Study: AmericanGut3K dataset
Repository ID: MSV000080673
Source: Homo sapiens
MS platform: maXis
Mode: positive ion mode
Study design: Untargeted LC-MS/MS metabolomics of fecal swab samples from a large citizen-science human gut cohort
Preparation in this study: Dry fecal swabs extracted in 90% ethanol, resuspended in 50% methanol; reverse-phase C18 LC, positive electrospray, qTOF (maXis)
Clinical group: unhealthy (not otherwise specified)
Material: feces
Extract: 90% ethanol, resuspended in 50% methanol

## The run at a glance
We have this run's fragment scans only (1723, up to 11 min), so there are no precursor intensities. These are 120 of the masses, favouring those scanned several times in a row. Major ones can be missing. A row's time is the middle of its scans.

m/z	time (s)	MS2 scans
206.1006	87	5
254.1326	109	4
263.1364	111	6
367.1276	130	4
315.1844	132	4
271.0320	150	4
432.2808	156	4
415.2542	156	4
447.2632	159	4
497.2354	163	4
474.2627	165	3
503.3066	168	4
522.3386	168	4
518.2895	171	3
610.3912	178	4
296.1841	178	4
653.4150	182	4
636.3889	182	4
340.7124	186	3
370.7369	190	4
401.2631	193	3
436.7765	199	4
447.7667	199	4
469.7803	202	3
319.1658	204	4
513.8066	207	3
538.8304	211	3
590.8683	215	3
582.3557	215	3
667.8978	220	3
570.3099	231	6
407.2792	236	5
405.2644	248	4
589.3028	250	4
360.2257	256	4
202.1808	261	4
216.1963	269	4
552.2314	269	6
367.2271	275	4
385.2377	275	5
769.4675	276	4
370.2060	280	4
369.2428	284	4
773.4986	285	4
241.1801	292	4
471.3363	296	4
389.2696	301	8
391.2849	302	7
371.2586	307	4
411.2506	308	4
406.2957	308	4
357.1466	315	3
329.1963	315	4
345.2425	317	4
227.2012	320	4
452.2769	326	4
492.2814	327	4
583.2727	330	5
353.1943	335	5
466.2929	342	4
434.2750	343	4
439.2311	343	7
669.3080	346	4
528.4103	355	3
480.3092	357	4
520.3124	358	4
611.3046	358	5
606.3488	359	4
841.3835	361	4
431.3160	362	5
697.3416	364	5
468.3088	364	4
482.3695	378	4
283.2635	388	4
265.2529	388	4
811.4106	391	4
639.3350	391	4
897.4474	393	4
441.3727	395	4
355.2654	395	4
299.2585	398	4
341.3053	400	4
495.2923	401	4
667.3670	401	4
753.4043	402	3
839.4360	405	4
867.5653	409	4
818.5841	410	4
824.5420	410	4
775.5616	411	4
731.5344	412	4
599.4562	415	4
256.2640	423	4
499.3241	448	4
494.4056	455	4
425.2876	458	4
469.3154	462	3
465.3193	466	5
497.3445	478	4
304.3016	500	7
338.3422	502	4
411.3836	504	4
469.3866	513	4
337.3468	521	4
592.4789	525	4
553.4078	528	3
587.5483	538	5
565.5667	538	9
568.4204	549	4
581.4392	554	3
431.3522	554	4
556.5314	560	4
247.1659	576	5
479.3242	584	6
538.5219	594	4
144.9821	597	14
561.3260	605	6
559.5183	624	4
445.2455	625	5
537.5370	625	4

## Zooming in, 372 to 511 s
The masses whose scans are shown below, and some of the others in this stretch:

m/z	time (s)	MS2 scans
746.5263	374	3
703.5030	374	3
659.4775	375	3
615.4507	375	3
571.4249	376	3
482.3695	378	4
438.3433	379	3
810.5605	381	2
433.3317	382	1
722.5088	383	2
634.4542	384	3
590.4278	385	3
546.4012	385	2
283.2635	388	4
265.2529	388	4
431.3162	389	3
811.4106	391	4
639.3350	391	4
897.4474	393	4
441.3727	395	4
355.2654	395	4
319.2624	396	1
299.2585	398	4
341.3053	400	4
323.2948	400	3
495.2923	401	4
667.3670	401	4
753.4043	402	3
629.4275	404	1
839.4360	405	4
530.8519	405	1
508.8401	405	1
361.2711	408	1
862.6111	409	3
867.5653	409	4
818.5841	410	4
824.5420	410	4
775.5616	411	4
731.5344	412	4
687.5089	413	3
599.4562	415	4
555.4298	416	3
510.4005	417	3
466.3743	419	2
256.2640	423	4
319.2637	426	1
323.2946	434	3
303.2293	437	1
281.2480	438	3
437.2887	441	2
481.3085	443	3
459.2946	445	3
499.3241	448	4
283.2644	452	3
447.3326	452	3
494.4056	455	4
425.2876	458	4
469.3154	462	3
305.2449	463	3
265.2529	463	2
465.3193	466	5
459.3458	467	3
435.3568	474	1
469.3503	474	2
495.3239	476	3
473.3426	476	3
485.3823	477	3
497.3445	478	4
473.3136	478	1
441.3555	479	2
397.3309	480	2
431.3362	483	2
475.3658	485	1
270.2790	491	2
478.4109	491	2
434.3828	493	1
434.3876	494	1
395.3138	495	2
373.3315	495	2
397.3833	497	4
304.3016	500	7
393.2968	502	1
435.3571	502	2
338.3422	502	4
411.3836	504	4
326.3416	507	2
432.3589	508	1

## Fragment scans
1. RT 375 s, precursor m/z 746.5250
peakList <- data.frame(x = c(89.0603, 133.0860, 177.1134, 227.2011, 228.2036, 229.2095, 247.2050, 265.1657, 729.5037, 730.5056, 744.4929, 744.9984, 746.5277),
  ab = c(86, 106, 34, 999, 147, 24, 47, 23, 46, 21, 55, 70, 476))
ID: Likely CCCCCCCCCCCC(=O)OCCOCCOCCOCCOCCOCCOCCOCCOCCOCCOCCOCCO or a close isomer (C36H72O14, [M+NH4]+). Likely class: Fatty Acyls.
Peaks: 746.5277 C36H76NO14+ precursor; 247.2050 C17H27O+; 227.2011 C14H27O2+; 133.0860 C6H13O3+; 89.0603 C4H9O2+

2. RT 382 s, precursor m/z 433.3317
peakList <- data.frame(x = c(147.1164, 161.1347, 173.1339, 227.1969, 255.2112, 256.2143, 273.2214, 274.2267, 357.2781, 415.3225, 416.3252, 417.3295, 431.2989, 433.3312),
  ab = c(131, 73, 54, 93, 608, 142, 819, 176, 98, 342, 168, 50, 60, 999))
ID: Likely formula C27H44O4 ([M+H]+, ion C27H45O4+).
Peaks: 433.3312 C27H45O4+ precursor; 415.3225 C27H43O3+ loss of H2O; 357.2781 C24H37O2+ loss of C3H8O2; 273.2214 C19H29O+; 255.2112 C19H27+; 147.1164 C11H15+

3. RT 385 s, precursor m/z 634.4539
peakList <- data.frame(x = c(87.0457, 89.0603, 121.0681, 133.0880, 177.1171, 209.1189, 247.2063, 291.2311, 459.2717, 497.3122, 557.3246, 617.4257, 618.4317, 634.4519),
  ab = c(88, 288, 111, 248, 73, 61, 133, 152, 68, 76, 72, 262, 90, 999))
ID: Composition C33H64NO10+; not identified further. Likely class: Phenol ethers.
Peaks: 634.4519 C33H64NO10+ precursor; 617.4257 C33H61O10+ loss of NH3; 291.2311 C19H31O2+; 247.2063 C17H27O+; 209.1189 C15H15N+•; 89.0603 C4H9O2+

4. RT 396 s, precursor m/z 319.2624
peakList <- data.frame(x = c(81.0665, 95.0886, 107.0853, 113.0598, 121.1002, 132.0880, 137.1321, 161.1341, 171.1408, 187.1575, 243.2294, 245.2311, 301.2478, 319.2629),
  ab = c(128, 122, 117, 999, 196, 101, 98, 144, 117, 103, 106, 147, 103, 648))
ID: Composition C21H35O2+; not identified further.
Ranked candidates for C21H34O2 [M+H]+: 3alpha-hydroxy-5alpha-pregnan-20-one, CC(=O)C1CCC2C3CCC4CC(O)CCC4(C)C3CCC12C: 0.33; CCOC(=O)C=C(CC=C(C)C)CCC=C(C)CCC=C(C)C: 0.09; CC(=O)OC1CCC2C3CCC4CCCCC4(C)C3CCC12C: 0.07; not listed: 0.51
Peaks: 319.2629 C21H35O2+ precursor; 137.1321 C10H17+; 121.1002 C9H13+; 113.0598 C6H9O2+; 107.0853 C8H11+

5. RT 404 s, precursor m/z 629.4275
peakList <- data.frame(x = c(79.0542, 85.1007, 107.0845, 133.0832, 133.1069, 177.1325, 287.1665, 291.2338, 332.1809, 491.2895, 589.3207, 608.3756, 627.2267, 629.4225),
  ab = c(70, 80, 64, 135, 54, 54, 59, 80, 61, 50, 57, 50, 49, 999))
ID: Best ion formula, uncertain: C34H61O10+. A better scan would help confirm this.

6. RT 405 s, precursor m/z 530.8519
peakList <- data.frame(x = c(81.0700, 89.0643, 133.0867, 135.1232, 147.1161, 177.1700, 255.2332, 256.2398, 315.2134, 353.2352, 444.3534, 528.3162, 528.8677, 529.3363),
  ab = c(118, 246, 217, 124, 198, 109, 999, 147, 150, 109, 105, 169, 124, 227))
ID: Small ions: 147.1161 C11H15+, 81.0700 C6H9+. No confident formula. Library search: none.

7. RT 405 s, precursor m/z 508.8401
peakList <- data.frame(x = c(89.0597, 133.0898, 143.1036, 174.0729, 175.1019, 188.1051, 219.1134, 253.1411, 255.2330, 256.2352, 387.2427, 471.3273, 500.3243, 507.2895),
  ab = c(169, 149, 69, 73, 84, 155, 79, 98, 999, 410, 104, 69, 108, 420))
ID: Small ions: 89.0597 C4H9O2+. No confident formula. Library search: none.

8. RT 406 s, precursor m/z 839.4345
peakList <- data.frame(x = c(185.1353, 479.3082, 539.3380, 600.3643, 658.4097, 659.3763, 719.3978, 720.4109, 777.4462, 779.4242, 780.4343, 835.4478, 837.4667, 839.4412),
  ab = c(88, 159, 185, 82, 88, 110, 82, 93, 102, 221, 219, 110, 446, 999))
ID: Best ion formula, uncertain: C41H68NaO16+. A better scan would help confirm this.

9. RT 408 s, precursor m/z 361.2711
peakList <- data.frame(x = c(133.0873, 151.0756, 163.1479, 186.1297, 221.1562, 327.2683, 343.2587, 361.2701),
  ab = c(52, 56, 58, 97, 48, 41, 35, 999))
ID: Composition C21H38NaO3+; not identified further. This ion alone may not settle the call.

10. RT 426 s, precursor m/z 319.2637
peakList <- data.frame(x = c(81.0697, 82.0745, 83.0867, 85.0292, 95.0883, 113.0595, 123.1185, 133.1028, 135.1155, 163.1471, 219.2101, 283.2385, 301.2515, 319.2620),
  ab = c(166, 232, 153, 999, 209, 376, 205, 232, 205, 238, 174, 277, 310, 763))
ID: Composition C21H35O2+; not identified further.
Ranked candidates for C21H34O2 [M+H]+: 3alpha-hydroxy-5alpha-pregnan-20-one, CC(=O)C1CCC2C3CCC4CC(O)CCC4(C)C3CCC12C: 0.25; 5alpha-pregnan-20beta-ol-3-one, CC(O)C1CCC2C3CCC4CC(=O)CCC4(C)C3CCC12C: 0.06; CC(=O)C1CCC2(C)C(CCC3C4CCC(O)C4(C)CCC32)C1: 0.03; not listed: 0.66
Peaks: 319.2620 C21H35O2+ precursor; 301.2515 C21H33O+ loss of H2O; 219.2101 C16H27+; 163.1471 C12H19+; 135.1155 C10H15+; 113.0595 C6H9O2+; 85.0292 C4H5O2+; 81.0697 C6H9+

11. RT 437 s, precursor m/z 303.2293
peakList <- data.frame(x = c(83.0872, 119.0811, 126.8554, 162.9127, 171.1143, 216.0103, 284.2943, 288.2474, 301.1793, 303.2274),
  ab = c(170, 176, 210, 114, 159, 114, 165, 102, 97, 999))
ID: Best ion formula, uncertain: C18H32NaO2+. A better scan would help confirm this.

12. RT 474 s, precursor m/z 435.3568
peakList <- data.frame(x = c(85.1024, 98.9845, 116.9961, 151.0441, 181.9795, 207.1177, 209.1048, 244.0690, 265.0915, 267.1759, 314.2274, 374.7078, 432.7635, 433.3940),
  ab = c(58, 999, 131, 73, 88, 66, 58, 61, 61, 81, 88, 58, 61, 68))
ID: [M+H]+ of C24H51O4P; a weak lead is Tris(2-ethylhexyl)phosphate, CCCCC(CC)COP(=O)(OCC(CC)CCCC)OCC(CC)CCCC or something close to it. Likely class: Organic phosphoric acids and derivatives. A better scan would help confirm this.
Ranked candidates for C24H51O4P [M+H]+: Tris(2-ethylhexyl)phosphate, CCCCC(CC)COP(=O)(OCC(CC)CCCC)OCC(CC)CCCC: 0.35; not listed: 0.65
Peaks: 98.9845 H4O4P+

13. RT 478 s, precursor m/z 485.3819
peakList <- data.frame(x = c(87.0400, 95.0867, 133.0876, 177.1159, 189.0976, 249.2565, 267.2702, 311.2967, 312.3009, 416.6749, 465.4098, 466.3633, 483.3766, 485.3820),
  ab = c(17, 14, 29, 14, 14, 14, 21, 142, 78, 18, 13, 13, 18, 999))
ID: Best ion formula, uncertain: C28H53O6+. A better scan would help confirm this.

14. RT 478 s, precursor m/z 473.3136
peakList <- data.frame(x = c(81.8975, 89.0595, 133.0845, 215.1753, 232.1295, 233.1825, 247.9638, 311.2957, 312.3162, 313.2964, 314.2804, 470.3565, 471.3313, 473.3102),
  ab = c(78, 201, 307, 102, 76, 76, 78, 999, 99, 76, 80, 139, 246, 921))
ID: Appears at about the same time as scan 12, and together they fit one molecule, C24H51O4P, as [M+H]+ there and [M+K]+ here. Without that clue: Best ion formula, uncertain: C25H45O8+. A better scan would help confirm this.
Peaks: 473.3102 C25H45O8+ precursor; 311.2957 C20H39O2+; 89.0595 C4H9O2+

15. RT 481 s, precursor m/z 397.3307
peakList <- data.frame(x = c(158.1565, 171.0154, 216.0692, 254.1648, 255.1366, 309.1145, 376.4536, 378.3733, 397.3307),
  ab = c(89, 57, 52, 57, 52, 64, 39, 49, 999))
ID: Best ion formula, uncertain: C22H46NaO4+. This ion alone may not settle the call.

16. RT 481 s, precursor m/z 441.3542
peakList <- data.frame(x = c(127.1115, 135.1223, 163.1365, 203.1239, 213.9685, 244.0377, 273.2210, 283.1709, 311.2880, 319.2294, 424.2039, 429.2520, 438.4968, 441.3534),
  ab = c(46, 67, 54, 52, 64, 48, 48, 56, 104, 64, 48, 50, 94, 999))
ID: Best ion formula, uncertain: C26H49O5+. A better scan would help confirm this.

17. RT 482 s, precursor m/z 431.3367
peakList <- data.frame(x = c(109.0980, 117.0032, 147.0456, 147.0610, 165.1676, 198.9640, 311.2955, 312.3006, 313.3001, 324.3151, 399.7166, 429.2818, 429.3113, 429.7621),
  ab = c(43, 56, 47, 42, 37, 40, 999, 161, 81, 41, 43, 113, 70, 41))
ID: Composition C24H47O6+; not identified further.
Peaks: 311.2955 C20H39O2+

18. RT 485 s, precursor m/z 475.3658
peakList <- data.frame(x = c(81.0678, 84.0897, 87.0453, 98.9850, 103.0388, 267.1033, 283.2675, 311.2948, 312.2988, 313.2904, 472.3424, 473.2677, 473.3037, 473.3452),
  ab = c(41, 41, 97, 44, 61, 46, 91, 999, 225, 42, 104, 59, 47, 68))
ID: Best ion formula, uncertain: C26H51O7+. A better scan would help confirm this.
Peaks: 311.2948 C20H39O2+; 103.0388 C4H7O3+

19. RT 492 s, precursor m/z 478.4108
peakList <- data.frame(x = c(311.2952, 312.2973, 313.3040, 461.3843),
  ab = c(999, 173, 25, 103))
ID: Composition C26H56NO6+; not identified further. Some main peaks are unassigned, so the spectrum may be mixed.

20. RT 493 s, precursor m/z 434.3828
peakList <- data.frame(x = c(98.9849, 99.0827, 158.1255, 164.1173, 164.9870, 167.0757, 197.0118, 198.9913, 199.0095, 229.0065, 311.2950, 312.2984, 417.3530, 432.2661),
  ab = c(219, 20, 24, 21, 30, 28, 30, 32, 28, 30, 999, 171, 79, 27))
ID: Composition C24H52NO5+; not identified further. Some main peaks are unassigned, so the spectrum may be mixed.

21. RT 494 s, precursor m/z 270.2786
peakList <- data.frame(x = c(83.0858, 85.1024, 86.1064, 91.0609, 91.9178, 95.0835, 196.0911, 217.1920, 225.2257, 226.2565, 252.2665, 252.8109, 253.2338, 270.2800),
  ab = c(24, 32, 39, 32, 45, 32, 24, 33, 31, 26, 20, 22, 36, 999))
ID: Best ion formula, uncertain: C17H36NO+.

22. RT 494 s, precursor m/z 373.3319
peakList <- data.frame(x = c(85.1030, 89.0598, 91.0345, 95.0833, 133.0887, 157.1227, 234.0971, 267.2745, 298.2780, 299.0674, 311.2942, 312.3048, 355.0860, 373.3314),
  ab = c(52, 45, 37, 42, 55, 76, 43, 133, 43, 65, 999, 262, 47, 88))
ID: Likely formula C22H44O4 ([M+H]+, ion C22H45O4+).
Ranked candidates for C22H44O4 [M+H]+: 2-(2-hydroxyethoxy)ethyl octadecanoate, CCCCCCCCCCCCCCCCCC(=O)OCCOCCO: 0.38; 2-(2-hydroxyethoxy)ethyl 16-methylheptadecanoate, CC(C)CCCCCCCCCCCCCCC(=O)OCCOCCO: 0.23; 2-(2-hydroxyethoxy)ethyl 2-octyldecanoate, CCCCCCCCC(CCCCCCCC)C(=O)OCCOCCO: 0.04; not listed: 0.35
Peaks: 373.3314 C22H45O4+ precursor; 311.2942 C20H39O2+ loss of C2H6O2; 157.1227 C9H17O2+

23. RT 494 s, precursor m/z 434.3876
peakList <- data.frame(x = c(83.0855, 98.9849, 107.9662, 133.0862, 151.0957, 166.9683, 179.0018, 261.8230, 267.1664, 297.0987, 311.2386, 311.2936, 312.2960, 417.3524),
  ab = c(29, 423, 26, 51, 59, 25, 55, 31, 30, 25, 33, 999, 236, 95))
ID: Composition C24H52NO5+; not identified further. Some main peaks are unassigned, so the spectrum may be mixed.

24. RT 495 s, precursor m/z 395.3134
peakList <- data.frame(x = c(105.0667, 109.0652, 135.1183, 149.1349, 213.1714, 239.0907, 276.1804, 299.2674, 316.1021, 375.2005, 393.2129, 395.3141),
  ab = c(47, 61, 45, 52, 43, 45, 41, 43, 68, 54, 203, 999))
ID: Elutes with scan 22, and together they fit one molecule, C22H44O4, as [M+H]+ there and [M+Na]+ here. From this scan alone: Best ion formula, uncertain: C24H43O4+. A better scan would help confirm this.

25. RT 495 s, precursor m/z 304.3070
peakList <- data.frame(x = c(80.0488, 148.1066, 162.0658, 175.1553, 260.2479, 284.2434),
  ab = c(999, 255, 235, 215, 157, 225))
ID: Small ions: 80.0488 C5H6N+. No confident formula. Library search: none.

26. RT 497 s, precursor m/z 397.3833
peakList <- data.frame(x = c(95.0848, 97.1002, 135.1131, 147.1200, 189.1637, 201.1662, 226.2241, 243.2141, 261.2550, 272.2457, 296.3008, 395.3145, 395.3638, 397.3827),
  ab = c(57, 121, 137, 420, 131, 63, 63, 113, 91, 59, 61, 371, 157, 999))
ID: Composition C29H49+; not identified further. A better scan would help confirm this.

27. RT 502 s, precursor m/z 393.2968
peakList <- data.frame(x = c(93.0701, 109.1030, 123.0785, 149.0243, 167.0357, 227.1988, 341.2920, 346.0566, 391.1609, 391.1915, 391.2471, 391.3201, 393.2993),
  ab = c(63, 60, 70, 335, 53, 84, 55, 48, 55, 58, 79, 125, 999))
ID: Composition C22H42NaO4+; not identified further. A better scan would help confirm this.

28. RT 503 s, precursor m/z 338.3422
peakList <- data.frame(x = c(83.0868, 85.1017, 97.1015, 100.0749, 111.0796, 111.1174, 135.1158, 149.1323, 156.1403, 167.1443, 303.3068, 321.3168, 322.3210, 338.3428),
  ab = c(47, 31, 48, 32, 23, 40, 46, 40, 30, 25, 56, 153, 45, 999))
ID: Composition C22H44NO+; not identified further.

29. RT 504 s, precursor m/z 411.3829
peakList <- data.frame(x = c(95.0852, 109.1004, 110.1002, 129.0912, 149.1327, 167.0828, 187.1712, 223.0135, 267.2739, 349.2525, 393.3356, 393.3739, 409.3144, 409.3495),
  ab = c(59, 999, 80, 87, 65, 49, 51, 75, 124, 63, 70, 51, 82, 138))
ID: Best ion formula, uncertain: C26H51O3+.
Ranked candidates for C26H50O3 [M+H]+: 4-(oxolan-2-yl)butan-2-yl octadecanoate, CCCCCCCCCCCCCCCCCC(=O)OC(C)CCC1CCCO1: 0.16; octyl (Z,12R)-12-hydroxyoctadec-9-enoate, CCCCCCCCOC(=O)CCCCCCCC=CCC(O)CCCCCC: 0.08; 6-(oxiran-2-yl)hexyl octadecanoate, CCCCCCCCCCCCCCCCCC(=O)OCCCCCCC1CO1: 0.05; Ethyl 14-oxotetracosanoate, CCCCCCCCCCC(=O)CCCCCCCCCCCCC(=O)OCC: 0.05; not listed: 0.66
Peaks: 393.3739 C26H49O2+ loss of H2O; 149.1327 C11H17+; 129.0912 C7H13O2+; 109.1004 C8H13+; 95.0852 C7H11+

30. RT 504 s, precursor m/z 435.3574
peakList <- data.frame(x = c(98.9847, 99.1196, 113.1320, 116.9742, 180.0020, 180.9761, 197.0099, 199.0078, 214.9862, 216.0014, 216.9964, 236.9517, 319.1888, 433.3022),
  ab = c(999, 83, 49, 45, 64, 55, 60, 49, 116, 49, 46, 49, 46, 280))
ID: Tentatively Tris(2-ethylhexyl)phosphate, CCCCC(CC)COP(=O)(OCC(CC)CCCC)OCC(CC)CCCC (C24H51O4P, [M+H]+). Likely class: Organic phosphoric acids and derivatives.
Ranked candidates for C24H51O4P [M+H]+: Tris(2-ethylhexyl)phosphate, CCCCC(CC)COP(=O)(OCC(CC)CCCC)OCC(CC)CCCC: 0.61; dodecyl dihexyl phosphate, CCCCCCCCCCCCOP(=O)(OCCCCCC)OCCCCCC: 0.08; trioctyl phosphate, CCCCCCCCOP(=O)(OCCCCCCCC)OCCCCCCCC: 0.06; didodecyl hydrogen phosphate, CCCCCCCCCCCCOP(=O)(O)OCCCCCCCCCCCC: 0.03; not listed: 0.22
Peaks: 113.1320 C8H17+; 98.9847 H4O4P+

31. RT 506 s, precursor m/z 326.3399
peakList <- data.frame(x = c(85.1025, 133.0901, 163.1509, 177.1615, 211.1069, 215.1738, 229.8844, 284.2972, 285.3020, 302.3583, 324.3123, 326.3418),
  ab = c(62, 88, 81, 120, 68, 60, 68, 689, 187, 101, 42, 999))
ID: Best ion formula, uncertain: C21H44NO+. A better scan would help confirm this.

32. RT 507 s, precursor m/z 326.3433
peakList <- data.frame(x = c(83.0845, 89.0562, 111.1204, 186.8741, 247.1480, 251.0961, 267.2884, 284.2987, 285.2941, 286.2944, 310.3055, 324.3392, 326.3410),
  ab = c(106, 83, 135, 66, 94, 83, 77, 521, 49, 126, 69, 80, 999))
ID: Composition C21H44NO+; not identified further. A better scan would help confirm this.

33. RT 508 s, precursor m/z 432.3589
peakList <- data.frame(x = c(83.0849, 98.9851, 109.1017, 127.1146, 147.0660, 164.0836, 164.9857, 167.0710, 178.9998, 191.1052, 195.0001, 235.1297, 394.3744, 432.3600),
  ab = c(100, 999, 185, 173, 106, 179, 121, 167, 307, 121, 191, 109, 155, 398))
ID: Small ions: 109.1017 C8H13+, 83.0849 C6H11+. No confident formula. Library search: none.

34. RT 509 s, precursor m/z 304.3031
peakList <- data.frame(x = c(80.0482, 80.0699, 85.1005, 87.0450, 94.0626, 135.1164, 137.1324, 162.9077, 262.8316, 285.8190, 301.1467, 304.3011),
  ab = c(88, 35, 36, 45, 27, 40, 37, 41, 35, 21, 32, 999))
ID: Small ions: 85.1005 C6H13+. No confident formula. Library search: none.

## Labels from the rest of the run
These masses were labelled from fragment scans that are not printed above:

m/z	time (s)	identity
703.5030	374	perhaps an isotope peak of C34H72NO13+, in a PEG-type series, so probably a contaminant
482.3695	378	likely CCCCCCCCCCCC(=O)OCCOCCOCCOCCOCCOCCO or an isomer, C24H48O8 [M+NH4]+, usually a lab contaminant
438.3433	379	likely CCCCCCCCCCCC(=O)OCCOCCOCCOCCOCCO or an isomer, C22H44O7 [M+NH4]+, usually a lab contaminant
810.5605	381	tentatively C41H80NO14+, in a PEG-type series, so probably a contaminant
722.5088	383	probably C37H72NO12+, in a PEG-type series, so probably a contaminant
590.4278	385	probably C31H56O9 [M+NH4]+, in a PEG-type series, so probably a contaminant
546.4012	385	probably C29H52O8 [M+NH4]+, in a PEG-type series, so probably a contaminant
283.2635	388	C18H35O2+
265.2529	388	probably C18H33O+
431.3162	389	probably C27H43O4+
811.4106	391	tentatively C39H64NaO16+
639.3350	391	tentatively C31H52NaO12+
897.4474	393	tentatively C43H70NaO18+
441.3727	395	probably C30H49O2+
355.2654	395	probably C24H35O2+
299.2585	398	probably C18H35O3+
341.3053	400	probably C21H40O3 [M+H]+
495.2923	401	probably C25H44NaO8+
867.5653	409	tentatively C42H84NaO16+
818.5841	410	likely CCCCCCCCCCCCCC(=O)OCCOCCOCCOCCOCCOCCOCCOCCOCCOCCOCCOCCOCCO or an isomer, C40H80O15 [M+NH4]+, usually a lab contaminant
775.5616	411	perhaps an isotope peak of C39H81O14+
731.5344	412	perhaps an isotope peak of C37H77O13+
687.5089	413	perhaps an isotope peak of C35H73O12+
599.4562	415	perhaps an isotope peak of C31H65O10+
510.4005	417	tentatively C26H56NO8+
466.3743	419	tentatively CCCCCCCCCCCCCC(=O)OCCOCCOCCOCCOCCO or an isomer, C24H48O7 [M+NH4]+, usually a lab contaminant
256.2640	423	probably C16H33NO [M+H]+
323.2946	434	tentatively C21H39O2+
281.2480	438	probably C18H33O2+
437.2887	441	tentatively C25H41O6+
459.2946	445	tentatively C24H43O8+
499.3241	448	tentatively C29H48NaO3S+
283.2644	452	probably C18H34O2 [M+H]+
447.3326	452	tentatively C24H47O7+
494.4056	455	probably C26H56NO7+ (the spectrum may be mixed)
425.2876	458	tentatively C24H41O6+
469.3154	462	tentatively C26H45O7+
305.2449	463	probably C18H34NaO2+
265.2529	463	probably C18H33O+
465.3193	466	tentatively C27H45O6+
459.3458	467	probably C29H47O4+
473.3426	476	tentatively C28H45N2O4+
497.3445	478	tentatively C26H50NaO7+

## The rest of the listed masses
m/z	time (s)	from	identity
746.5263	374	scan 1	likely CCCCCCCCCCCC(=O)OCCOCCOCCOCCOCCOCCOCCOCCOCCOCCOCCOCCO or an isomer, C36H72O14 [M+NH4]+, usually a lab contaminant
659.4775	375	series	probably an ethoxylated polymer, one of a series 44.026 Da apart in neutral mass
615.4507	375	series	probably an ethoxylated polymer, one of a series 44.026 Da apart in neutral mass
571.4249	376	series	probably an ethoxylated polymer, one of a series 44.026 Da apart in neutral mass
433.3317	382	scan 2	probably C27H44O4 [M+H]+
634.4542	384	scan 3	C33H64NO10+, in a PEG-type series, so probably a contaminant
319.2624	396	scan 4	C21H35O2+
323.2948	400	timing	probably [M+H-H2O]+ of the molecule that gives 341.3053 (C21H40O3)
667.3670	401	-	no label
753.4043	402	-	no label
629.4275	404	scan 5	tentatively C34H61O10+
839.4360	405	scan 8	tentatively C41H68NaO16+
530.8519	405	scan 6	no label
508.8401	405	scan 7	no label
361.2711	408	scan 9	probably C21H38NaO3+
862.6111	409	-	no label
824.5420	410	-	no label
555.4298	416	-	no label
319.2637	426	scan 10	C21H35O2+
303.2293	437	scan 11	tentatively C18H32NaO2+
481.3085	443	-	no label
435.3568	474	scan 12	tentatively Tris(2-ethylhexyl)phosphate or an isomer, C24H51O4P [M+H]+, usually a lab contaminant
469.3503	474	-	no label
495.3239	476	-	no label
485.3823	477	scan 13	tentatively C28H53O6+
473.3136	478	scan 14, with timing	tentatively C25H45O8+, though it may just be [M+K]+ of the molecule that gives 435.3568 (tentatively Tris(2-ethylhexyl)phosphate or an isomer), usually a lab contaminant
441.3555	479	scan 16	tentatively C26H49O5+
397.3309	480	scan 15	tentatively C22H46NaO4+
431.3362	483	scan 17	C24H47O6+
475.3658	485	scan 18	tentatively C26H51O7+
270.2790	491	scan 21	tentatively C17H36NO+
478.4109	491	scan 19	probably C26H56NO6+ (the spectrum may be mixed)
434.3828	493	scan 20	probably C24H52NO5+ (the spectrum may be mixed)
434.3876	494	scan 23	probably C24H52NO5+ (the spectrum may be mixed)
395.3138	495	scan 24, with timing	tentatively C24H43O4+, though it may just be [M+Na]+ of the molecule that gives 373.3315 (C22H44O4)
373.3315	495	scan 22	probably C22H44O4 [M+H]+
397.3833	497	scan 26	probably C29H49+
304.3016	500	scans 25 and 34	no label
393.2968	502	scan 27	probably C22H42NaO4+
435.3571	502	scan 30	tentatively Tris(2-ethylhexyl)phosphate, C24H51O4P [M+H]+, usually a lab contaminant
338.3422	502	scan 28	probably C22H44NO+
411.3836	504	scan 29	tentatively C26H51O3+
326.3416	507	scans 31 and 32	tentatively C21H44NO+
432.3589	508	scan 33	no label

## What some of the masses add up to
- At 400 s, 2 masses probably come from one molecule, C21H40O3: 341.3053 [M+H]+ and 323.2948 [M+H-H2O]+.